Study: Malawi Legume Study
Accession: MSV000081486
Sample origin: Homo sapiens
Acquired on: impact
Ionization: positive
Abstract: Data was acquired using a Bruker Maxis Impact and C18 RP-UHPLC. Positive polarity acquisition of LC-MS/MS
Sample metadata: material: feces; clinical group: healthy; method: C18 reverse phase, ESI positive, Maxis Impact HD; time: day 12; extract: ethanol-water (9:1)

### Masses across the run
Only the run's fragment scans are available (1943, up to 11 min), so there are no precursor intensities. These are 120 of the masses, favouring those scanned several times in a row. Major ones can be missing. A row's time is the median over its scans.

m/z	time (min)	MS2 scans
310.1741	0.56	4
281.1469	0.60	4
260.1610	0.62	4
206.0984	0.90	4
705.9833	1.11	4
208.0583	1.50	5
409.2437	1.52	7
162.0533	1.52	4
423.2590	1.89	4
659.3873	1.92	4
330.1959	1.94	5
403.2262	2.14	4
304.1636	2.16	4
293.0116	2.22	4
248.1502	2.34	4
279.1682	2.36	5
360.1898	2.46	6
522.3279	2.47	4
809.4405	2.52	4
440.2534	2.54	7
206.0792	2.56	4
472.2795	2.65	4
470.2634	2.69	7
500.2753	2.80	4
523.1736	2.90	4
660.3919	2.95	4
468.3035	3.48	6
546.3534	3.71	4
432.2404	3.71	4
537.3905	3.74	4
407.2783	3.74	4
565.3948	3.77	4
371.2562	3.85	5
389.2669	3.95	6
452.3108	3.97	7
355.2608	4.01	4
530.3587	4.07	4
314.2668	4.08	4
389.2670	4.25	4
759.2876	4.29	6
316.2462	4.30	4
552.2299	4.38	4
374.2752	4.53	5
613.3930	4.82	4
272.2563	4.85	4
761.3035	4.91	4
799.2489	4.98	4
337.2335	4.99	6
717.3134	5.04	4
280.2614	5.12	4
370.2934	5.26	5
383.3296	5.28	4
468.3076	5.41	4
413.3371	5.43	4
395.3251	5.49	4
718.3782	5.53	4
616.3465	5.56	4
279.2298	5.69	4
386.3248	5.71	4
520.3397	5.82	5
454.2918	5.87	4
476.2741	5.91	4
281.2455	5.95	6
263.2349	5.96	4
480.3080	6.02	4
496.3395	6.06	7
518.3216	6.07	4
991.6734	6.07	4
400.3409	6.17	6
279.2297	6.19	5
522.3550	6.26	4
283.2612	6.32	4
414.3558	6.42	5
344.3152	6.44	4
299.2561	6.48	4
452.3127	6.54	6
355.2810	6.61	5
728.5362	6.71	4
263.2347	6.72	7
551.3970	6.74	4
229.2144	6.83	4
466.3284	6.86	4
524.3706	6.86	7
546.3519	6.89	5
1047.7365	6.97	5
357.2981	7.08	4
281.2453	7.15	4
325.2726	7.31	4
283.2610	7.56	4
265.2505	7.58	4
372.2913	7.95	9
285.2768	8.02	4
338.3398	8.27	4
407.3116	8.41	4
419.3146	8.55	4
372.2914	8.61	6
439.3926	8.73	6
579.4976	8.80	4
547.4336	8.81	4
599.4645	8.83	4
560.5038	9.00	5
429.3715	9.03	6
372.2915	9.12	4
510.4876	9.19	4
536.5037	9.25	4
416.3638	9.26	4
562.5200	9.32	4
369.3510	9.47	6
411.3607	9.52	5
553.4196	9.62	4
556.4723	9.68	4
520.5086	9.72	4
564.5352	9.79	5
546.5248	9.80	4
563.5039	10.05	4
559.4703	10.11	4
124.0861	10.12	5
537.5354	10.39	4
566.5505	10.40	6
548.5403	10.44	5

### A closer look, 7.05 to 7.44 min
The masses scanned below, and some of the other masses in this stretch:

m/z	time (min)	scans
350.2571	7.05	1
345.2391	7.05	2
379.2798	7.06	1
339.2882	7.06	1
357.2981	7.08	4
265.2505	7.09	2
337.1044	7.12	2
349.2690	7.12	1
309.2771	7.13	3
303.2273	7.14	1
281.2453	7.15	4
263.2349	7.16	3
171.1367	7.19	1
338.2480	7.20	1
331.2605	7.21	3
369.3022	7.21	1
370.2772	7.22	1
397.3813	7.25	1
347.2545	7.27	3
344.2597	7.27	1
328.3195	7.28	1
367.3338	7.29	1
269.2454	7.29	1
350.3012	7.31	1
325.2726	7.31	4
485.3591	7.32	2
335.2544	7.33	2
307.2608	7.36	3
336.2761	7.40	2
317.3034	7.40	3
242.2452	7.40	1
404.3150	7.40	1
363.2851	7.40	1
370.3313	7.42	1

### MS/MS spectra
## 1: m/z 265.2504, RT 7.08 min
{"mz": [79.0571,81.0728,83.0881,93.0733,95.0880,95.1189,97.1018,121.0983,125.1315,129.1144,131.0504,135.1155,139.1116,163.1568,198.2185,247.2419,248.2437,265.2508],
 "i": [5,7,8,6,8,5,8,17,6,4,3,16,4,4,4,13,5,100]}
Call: Composition C18H33O+; not identified further. May be an in-source fragment.

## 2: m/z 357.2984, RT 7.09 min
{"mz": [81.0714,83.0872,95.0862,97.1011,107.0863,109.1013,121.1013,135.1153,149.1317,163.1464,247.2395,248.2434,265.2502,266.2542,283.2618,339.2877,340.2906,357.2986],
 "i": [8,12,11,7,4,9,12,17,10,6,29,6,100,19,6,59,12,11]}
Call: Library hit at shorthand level: MG 18:1 | C21H40O4 | [M+H]+.
Assigned peaks:
81.0714 = C6H9+
95.0862 = C7H11+
97.1011 = C7H13+
107.0863 = C8H11+
109.1013 = C8H13+
121.1013 = C9H13+
135.1153 = C10H15+
149.1317 = C11H17+
163.1464 = C12H19+
247.2395 = C18H31+
265.2502 = C18H33O+ (C3H8O3 lost)
283.2618 = C18H35O2+ (C3H6O2 lost)
339.2877 = C21H39O3+ (H2O lost)
357.2986 = C21H41O4+ precursor

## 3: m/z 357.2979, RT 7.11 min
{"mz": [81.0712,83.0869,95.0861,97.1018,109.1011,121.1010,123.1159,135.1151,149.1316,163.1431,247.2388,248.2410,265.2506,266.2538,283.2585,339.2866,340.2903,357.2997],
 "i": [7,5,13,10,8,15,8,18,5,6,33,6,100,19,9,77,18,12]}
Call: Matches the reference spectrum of MG 18:1: C21H40O4, ion [M+H]+.
Assigned peaks:
81.0712 = C6H9+
83.0869 = C6H11+
95.0861 = C7H11+
97.1018 = C7H13+
109.1011 = C8H13+
121.1010 = C9H13+
123.1159 = C9H15+
135.1151 = C10H15+
149.1316 = C11H17+
247.2388 = C18H31+
265.2506 = C18H33O+ (C3H8O3 lost)
339.2866 = C21H39O3+ (H2O lost)
357.2997 = C21H41O4+ precursor

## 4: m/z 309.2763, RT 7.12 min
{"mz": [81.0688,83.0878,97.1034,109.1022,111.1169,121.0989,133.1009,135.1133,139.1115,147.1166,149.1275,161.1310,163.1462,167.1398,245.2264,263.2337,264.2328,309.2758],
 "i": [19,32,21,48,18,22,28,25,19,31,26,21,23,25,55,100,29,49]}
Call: [M+H]+ of FA 18:2 ethyl ester, C20H36O2. Confidence 0.95.
Assigned peaks:
81.0688 = C6H9+
109.1022 = C8H13+
111.1169 = C8H15+ (C12H22O2 lost)
121.0989 = C9H13+ (C11H24O2 lost)
133.1009 = C10H13+
139.1115 = C9H15O+ (C11H22O lost)
147.1166 = C11H15+
161.1310 = C12H17+
163.1462 = C12H19+ (C8H18O2 lost)
245.2264 = C18H29+
263.2337 = C18H31O+ (C2H6O lost)
309.2758 = C20H37O2+ precursor

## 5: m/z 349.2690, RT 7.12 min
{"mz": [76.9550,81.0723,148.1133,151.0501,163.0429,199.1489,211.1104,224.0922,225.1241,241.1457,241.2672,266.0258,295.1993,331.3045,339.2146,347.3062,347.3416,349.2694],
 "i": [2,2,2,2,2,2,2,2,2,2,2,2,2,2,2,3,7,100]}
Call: Tentative composition C22H37O3+. A better scan would help confirm this.

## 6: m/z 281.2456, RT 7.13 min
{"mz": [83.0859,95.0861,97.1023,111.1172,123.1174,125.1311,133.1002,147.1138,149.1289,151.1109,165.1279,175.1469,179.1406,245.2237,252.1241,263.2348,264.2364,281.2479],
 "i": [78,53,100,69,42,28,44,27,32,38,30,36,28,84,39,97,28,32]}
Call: Composition C18H33O2+; not identified further. Confidence 1.00. Class: Fatty Acyls.
Assigned peaks:
83.0859 = C6H11+ (C12H22O2 lost)
95.0861 = C7H11+ (C11H22O2 lost)
97.1023 = C7H13+ (C11H20O2 lost)
111.1172 = C8H15+ (C10H18O2 lost)
123.1174 = C9H15+ (C9H18O2 lost)
125.1311 = C9H17+ (C9H16O2 lost)
133.1002 = C10H13+
151.1109 = C10H15O+ (C8H18O lost)
165.1279 = C11H17O+ (C7H16O lost)
179.1406 = C12H19O+ (C6H14O lost)
245.2237 = C18H29+ (2 H2O lost)
263.2348 = C18H31O+ (H2O lost)
281.2479 = C18H33O2+ precursor

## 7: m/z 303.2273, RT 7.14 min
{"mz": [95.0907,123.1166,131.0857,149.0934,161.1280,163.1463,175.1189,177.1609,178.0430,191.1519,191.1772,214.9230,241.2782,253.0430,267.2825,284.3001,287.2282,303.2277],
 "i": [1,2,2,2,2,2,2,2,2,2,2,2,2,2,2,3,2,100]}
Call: Tentative composition C20H31O2+. A better scan would help confirm this.

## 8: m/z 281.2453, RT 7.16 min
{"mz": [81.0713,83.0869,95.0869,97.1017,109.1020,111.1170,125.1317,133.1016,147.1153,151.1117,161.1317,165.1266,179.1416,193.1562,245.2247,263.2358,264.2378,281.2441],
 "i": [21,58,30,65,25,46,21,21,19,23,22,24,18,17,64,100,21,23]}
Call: Likely formula C18H32O2 ([M+H]+, ion C18H33O2+). Confidence 0.84. Class: Fatty Acyls.
Assigned peaks:
81.0713 = C6H9+
83.0869 = C6H11+ (C12H22O2 lost)
95.0869 = C7H11+ (C11H22O2 lost)
97.1017 = C7H13+ (C11H20O2 lost)
109.1020 = C8H13+ (C10H20O2 lost)
111.1170 = C8H15+ (C10H18O2 lost)
125.1317 = C9H17+ (C9H16O2 lost)
133.1016 = C10H13+
147.1153 = C11H15+
151.1117 = C10H15O+ (C8H18O lost)
165.1266 = C11H17O+ (C7H16O lost)
179.1416 = C12H19O+ (C6H14O lost)
193.1562 = C13H21O+ (C5H12O lost)
245.2247 = C18H29+ (2 H2O lost)
263.2358 = C18H31O+ (H2O lost)
281.2441 = C18H33O2+ precursor

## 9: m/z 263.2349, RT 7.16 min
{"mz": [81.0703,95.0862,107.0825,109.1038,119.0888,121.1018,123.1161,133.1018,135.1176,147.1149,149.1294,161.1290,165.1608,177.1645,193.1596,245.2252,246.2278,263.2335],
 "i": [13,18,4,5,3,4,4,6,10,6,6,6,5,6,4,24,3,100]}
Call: Comes out with scan 8, and the two masses fit one molecule, C18H32O2, as [M+H]+ there and [M+H-H2O]+ here. That would make the ion C18H31O+.
Assigned peaks:
81.0703 = C6H9+ (C12H22O lost)
95.0862 = C7H11+ (C11H20O lost)
121.1018 = C9H13+ (C9H18O lost)
123.1161 = C9H15+ (C9H16O lost)
133.1018 = C10H13+ (C8H18O lost)
135.1176 = C10H15+ (C8H16O lost)
147.1149 = C11H15+ (C7H16O lost)
177.1645 = C13H21+ (C5H10O lost)
193.1596 = C13H21O+ (C5H10 lost)
245.2252 = C18H29+ (H2O lost)
263.2335 = C18H31O+ precursor

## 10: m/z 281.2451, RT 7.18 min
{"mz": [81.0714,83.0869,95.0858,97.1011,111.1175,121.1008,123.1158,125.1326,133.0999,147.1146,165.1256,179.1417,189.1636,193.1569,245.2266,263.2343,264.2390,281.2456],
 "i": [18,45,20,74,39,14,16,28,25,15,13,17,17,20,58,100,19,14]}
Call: Likely formula C18H32O2 ([M+H]+, ion C18H33O2+). Confidence 0.84. Class: Fatty Acyls.
Assigned peaks:
81.0714 = C6H9+
83.0869 = C6H11+ (C12H22O2 lost)
95.0858 = C7H11+ (C11H22O2 lost)
97.1011 = C7H13+ (C11H20O2 lost)
111.1175 = C8H15+ (C10H18O2 lost)
121.1008 = C9H13+ (C9H20O2 lost)
123.1158 = C9H15+ (C9H18O2 lost)
125.1326 = C9H17+ (C9H16O2 lost)
133.0999 = C10H13+
147.1146 = C11H15+
165.1256 = C11H17O+ (C7H16O lost)
179.1417 = C12H19O+ (C6H14O lost)
193.1569 = C13H21O+ (C5H12O lost)
245.2266 = C18H29+ (2 H2O lost)
263.2343 = C18H31O+ (H2O lost)
281.2456 = C18H33O2+ precursor

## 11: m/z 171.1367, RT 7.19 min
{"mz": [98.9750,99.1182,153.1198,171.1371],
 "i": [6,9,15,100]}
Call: Tentative composition C10H19O2+. May be an in-source fragment.

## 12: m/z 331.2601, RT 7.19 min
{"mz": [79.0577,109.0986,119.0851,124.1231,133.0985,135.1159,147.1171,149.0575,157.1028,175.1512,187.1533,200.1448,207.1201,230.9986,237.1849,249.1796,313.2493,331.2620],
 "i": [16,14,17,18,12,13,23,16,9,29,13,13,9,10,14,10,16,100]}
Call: Appears at about the same time as scan 4, and the two masses fit one molecule, C20H36O2, as [M+H]+ there and [M+Na]+ here. Going by this scan only: Composition C22H35O2+; not identified further.

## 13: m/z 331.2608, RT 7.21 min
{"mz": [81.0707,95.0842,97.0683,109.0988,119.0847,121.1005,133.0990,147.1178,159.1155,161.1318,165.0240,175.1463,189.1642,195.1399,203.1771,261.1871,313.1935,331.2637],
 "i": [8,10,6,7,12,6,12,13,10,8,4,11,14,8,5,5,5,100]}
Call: Appears at about the same time as scan 4, and together they fit one molecule, C20H36O2, as [M+H]+ there and [M+Na]+ here. Without that clue: Composition C22H35O2+; not identified further. Confidence 0.97.
Assigned peaks:
81.0707 = C6H9+
95.0842 = C7H11+
119.0847 = C9H11+
121.1005 = C9H13+
133.0990 = C10H13+ (C12H22O2 lost)
147.1178 = C11H15+ (C11H20O2 lost)
159.1155 = C12H15+ (C10H20O2 lost)
161.1318 = C12H17+ (C10H18O2 lost)
175.1463 = C13H19+ (C9H16O2 lost)
189.1642 = C14H21+ (C8H14O2 lost)
203.1771 = C15H23+ (C7H12O2 lost)
261.1871 = C17H25O2+ (C5H10 lost)
331.2637 = C22H35O2+ precursor

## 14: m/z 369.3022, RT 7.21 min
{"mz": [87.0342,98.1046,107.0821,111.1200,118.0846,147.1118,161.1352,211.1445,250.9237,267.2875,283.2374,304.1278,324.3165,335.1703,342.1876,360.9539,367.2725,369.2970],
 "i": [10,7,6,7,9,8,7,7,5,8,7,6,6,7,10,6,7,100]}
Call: Tentative composition C22H41O4+. A better scan would help confirm this.

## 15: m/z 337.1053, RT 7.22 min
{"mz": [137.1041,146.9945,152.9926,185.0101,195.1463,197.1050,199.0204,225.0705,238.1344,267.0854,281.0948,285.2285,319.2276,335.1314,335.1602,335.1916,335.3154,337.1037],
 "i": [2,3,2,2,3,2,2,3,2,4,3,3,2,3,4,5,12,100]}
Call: Tentative composition C18H18NaO5+. A better scan would help confirm this.

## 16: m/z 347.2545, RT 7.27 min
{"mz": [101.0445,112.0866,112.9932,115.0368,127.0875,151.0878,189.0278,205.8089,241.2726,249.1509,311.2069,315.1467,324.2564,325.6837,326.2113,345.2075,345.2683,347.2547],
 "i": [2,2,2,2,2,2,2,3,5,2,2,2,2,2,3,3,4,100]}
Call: Tentative composition C22H35O3+. A better scan would help confirm this.

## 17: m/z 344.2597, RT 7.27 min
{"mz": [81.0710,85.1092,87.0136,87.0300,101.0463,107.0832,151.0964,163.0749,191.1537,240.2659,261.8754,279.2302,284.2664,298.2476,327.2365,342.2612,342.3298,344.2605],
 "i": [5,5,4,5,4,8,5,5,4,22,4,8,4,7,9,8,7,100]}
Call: Mass differences fit NH3 to 327.2365. Small ions: 81.0710 C6H9+.

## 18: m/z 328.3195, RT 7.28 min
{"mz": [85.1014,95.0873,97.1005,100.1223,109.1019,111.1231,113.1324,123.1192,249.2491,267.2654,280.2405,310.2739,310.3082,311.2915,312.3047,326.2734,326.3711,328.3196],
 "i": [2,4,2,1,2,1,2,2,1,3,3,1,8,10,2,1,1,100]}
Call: [M+H]+ of C20H41NO2; a weak lead is NAE 18:0, CCCCCCCCCCCCCCCCCC(=O)NCCO or something close to it. Confidence 0.56. Class: Organonitrogen compounds.
Assigned peaks:
85.1014 = C6H13+
97.1005 = C7H13+
109.1019 = C8H13+
113.1324 = C8H17+
267.2654 = C18H35O+ (C2H7NO lost)
310.3082 = C20H40NO+ (H2O lost)
311.2915 = C20H39O2+ (NH3 lost)
328.3196 = C20H42NO2+ precursor

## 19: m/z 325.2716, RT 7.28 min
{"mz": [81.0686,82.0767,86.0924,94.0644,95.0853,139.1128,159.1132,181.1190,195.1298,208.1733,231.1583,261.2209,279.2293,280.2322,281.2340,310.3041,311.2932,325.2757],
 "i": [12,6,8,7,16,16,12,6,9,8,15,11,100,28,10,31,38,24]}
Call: Tentative composition C20H37O3+. Confidence 0.53.
Assigned peaks:
81.0686 = C6H9+
95.0853 = C7H11+
139.1128 = C9H15O+ (C11H22O2 lost)
261.2209 = C18H29O+
279.2293 = C18H31O2+ (C2H6O lost)
325.2757 = C20H37O3+ precursor

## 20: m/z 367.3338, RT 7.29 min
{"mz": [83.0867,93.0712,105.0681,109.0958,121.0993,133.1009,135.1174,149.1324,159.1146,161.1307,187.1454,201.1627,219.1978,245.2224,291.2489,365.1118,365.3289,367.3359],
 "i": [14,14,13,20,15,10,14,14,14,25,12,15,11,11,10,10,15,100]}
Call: Tentative composition C27H43+.

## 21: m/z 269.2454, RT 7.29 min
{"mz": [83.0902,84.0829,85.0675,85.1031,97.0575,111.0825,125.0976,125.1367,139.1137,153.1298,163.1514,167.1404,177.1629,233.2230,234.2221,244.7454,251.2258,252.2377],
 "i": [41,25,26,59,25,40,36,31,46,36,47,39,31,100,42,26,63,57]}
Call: Tentative composition C17H33O2+. Much of the strong signal is not assigned to this ion.

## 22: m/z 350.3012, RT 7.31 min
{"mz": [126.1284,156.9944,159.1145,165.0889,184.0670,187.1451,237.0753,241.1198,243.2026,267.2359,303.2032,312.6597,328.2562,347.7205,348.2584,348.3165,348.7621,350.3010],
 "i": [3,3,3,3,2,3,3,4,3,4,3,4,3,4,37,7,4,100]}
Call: Comes out with scan 18, and together they fit one molecule, C20H41NO2, as [M+H]+ there and [M+Na]+ here. From this scan alone: Tentative composition C22H40NO2+. A better scan would help confirm this.

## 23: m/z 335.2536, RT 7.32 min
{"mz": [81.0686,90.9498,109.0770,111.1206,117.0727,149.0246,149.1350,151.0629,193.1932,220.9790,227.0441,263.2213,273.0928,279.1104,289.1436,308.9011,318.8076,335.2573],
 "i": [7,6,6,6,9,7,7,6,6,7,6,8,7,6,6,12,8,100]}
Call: Composition C19H36NaO3+; not identified further. This ion alone may not settle the call.

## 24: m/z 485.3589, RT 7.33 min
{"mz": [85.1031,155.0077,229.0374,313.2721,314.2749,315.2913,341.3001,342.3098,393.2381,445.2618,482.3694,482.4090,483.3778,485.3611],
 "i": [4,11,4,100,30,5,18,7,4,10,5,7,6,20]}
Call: Tentative composition C31H49O4+. A better scan would help confirm this. Confidence 0.76.
Assigned peaks:
313.2721 = C19H37O3+ (C12H12O lost)
315.2913 = C19H39O3+ (C12H10O lost)
341.3001 = C21H41O3+ (C10H8O lost)
485.3611 = C31H49O4+ precursor

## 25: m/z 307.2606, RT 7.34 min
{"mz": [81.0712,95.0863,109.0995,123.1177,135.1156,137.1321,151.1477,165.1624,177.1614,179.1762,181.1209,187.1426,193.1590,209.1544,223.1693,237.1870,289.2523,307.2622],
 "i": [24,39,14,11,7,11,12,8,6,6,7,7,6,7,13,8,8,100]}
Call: Likely formula C20H34O2 ([M+H]+, ion C20H35O2+). Confidence 0.78.
Assigned peaks:
81.0712 = C6H9+
95.0863 = C7H11+
109.0995 = C8H13+ (C12H22O2 lost)
123.1177 = C9H15+ (C11H20O2 lost)
135.1156 = C10H15+ (C10H20O2 lost)
137.1321 = C10H17+ (C10H18O2 lost)
151.1477 = C11H19+ (C9H16O2 lost)
165.1624 = C12H21+ (C8H14O2 lost)
177.1614 = C13H21+ (C7H14O2 lost)
181.1209 = C11H17O2+ (C9H18 lost)
193.1590 = C13H21O+ (C7H14O lost)
209.1544 = C13H21O2+ (C7H14 lost)
223.1693 = C14H23O2+ (C6H12 lost)
289.2523 = C20H33O+ (H2O lost)
307.2622 = C20H35O2+ precursor

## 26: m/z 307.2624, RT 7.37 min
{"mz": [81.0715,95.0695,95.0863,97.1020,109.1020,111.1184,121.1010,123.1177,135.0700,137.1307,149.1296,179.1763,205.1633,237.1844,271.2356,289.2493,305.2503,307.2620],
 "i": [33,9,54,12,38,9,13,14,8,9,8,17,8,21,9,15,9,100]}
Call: Composition C20H35O2+; not identified further. Confidence 0.98.
Assigned peaks:
81.0715 = C6H9+
95.0863 = C7H11+
97.1020 = C7H13+
109.1020 = C8H13+ (C12H22O2 lost)
111.1184 = C8H15+ (C12H20O2 lost)
121.1010 = C9H13+ (C11H22O2 lost)
123.1177 = C9H15+ (C11H20O2 lost)
137.1307 = C10H17+ (C10H18O2 lost)
237.1844 = C15H25O2+ (C5H10 lost)
289.2493 = C20H33O+ (H2O lost)
307.2620 = C20H35O2+ precursor

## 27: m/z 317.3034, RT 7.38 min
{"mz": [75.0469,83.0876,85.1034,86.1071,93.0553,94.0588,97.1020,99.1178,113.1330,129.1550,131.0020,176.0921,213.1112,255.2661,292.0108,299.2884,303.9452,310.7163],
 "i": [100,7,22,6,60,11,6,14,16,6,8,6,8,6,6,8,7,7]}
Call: Likely formula C19H40O3 ([M+H]+, ion C19H41O3+). Much of the strong signal is not assigned to this ion.

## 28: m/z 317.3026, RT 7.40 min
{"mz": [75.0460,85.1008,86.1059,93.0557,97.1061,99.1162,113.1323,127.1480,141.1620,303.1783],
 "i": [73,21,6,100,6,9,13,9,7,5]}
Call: [M+H]+ of MG O-16:0, C19H40O3. Confidence 0.91.
Assigned peaks:
85.1008 = C6H13+
93.0557 = C3H9O3+
99.1162 = C7H15+
113.1323 = C8H17+
127.1480 = C9H19+ (C10H22O3 lost)
141.1620 = C10H21+ (C9H20O3 lost)

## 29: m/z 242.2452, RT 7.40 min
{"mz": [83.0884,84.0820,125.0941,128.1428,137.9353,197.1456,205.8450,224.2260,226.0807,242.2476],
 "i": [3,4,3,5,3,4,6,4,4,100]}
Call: Tentative composition C15H32NO+. A better scan would help confirm this.

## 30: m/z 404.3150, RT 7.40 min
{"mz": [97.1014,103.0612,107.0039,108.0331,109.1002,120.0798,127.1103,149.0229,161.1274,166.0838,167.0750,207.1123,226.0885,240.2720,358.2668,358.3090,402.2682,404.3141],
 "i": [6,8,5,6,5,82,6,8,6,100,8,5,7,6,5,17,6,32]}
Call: [M+H]+ of C25H41NO3; probably Phe-C16:0, CCCCCCCCCCCCCCCC(=O)NC(Cc1ccccc1)C(=O)O or a near isomer. Confidence 0.74. Class: Carboxylic acids and derivatives.
Possible structures for C25H41NO3 [M+H]+ (probability):
0.45 Phe-C16:0, CCCCCCCCCCCCCCCC(=O)NC(Cc1ccccc1)C(=O)O
0.55 not listed
Assigned peaks:
97.1014 = C7H13+
109.1002 = C8H13+
120.0798 = C8H10N+
127.1103 = C8H15O+
149.0229 = C8H5O3+
166.0838 = C9H12NO2+
358.3090 = C24H40NO+ (CH2O2 lost)
404.3141 = C25H42NO3+ precursor

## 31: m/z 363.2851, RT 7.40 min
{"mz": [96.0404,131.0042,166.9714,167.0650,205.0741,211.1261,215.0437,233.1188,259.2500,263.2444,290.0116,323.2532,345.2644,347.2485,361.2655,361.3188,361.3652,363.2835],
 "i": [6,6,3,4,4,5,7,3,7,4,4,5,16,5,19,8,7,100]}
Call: Tentative composition C21H40NaO3+. This ion alone may not settle the call.

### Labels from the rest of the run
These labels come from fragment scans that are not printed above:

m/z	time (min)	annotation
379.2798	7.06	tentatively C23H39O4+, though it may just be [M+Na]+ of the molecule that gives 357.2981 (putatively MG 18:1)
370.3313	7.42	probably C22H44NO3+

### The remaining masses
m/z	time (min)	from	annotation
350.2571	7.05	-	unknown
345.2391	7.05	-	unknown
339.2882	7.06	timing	probably [M+H-H2O]+ of the molecule that gives 357.2981 (putatively MG 18:1)
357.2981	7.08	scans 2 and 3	putatively MG 18:1, C21H40O4 [M+H]+
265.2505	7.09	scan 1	probably C18H33O+
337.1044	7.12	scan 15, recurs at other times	tentatively C18H18NaO5+ (perhaps background, or a peak's tail)
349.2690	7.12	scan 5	tentatively C22H37O3+
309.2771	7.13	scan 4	FA 18:2 ethyl ester, C20H36O2 [M+H]+
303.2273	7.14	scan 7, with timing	tentatively C20H31O2+, though it may just be [M+Na]+ of the molecule that gives 281.2453 (C18H32O2)
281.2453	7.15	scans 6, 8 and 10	probably C18H32O2 [M+H]+
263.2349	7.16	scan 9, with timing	probably [M+H-H2O]+ of the molecule that gives 281.2453 (C18H32O2)
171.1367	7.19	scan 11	tentatively C10H19O2+
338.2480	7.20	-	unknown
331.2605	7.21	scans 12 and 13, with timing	probably C22H35O2+, though it may just be [M+Na]+ of the molecule that gives 309.2771 (FA 18:2 ethyl ester)
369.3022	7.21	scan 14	tentatively C22H41O4+
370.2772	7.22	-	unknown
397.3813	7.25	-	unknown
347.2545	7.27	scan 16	tentatively C22H35O3+
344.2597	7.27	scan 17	unknown
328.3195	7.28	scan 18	tentatively NAE 18:0 or an isomer, C20H41NO2 [M+H]+
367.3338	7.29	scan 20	tentatively C27H43+
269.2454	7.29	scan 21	tentatively C17H33O2+ (the spectrum may be mixed)
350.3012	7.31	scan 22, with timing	tentatively C22H40NO2+, though it may just be [M+Na]+ of the molecule that gives 328.3195 (tentatively NAE 18:0 or an isomer)
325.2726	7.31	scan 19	tentatively C20H37O3+
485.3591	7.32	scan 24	tentatively C31H49O4+
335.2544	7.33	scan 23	probably C19H36NaO3+
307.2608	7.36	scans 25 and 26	probably C20H34O2 [M+H]+
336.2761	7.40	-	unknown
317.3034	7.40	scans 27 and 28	MG O-16:0, C19H40O3 [M+H]+
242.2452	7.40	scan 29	tentatively C15H32NO+
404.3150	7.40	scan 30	likely Phe-C16:0 or an isomer, C25H41NO3 [M+H]+
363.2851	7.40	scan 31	tentatively C21H40NaO3+

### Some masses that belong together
- At 7.08 min, 2 masses probably come from one molecule, putatively MG 18:1 (C21H40O4): 357.2981 [M+H]+ and 339.2882 [M+H-H2O]+.
- At 7.15 min, 2 masses probably come from one molecule, C18H32O2: 281.2453 [M+H]+ and 263.2349 [M+H-H2O]+.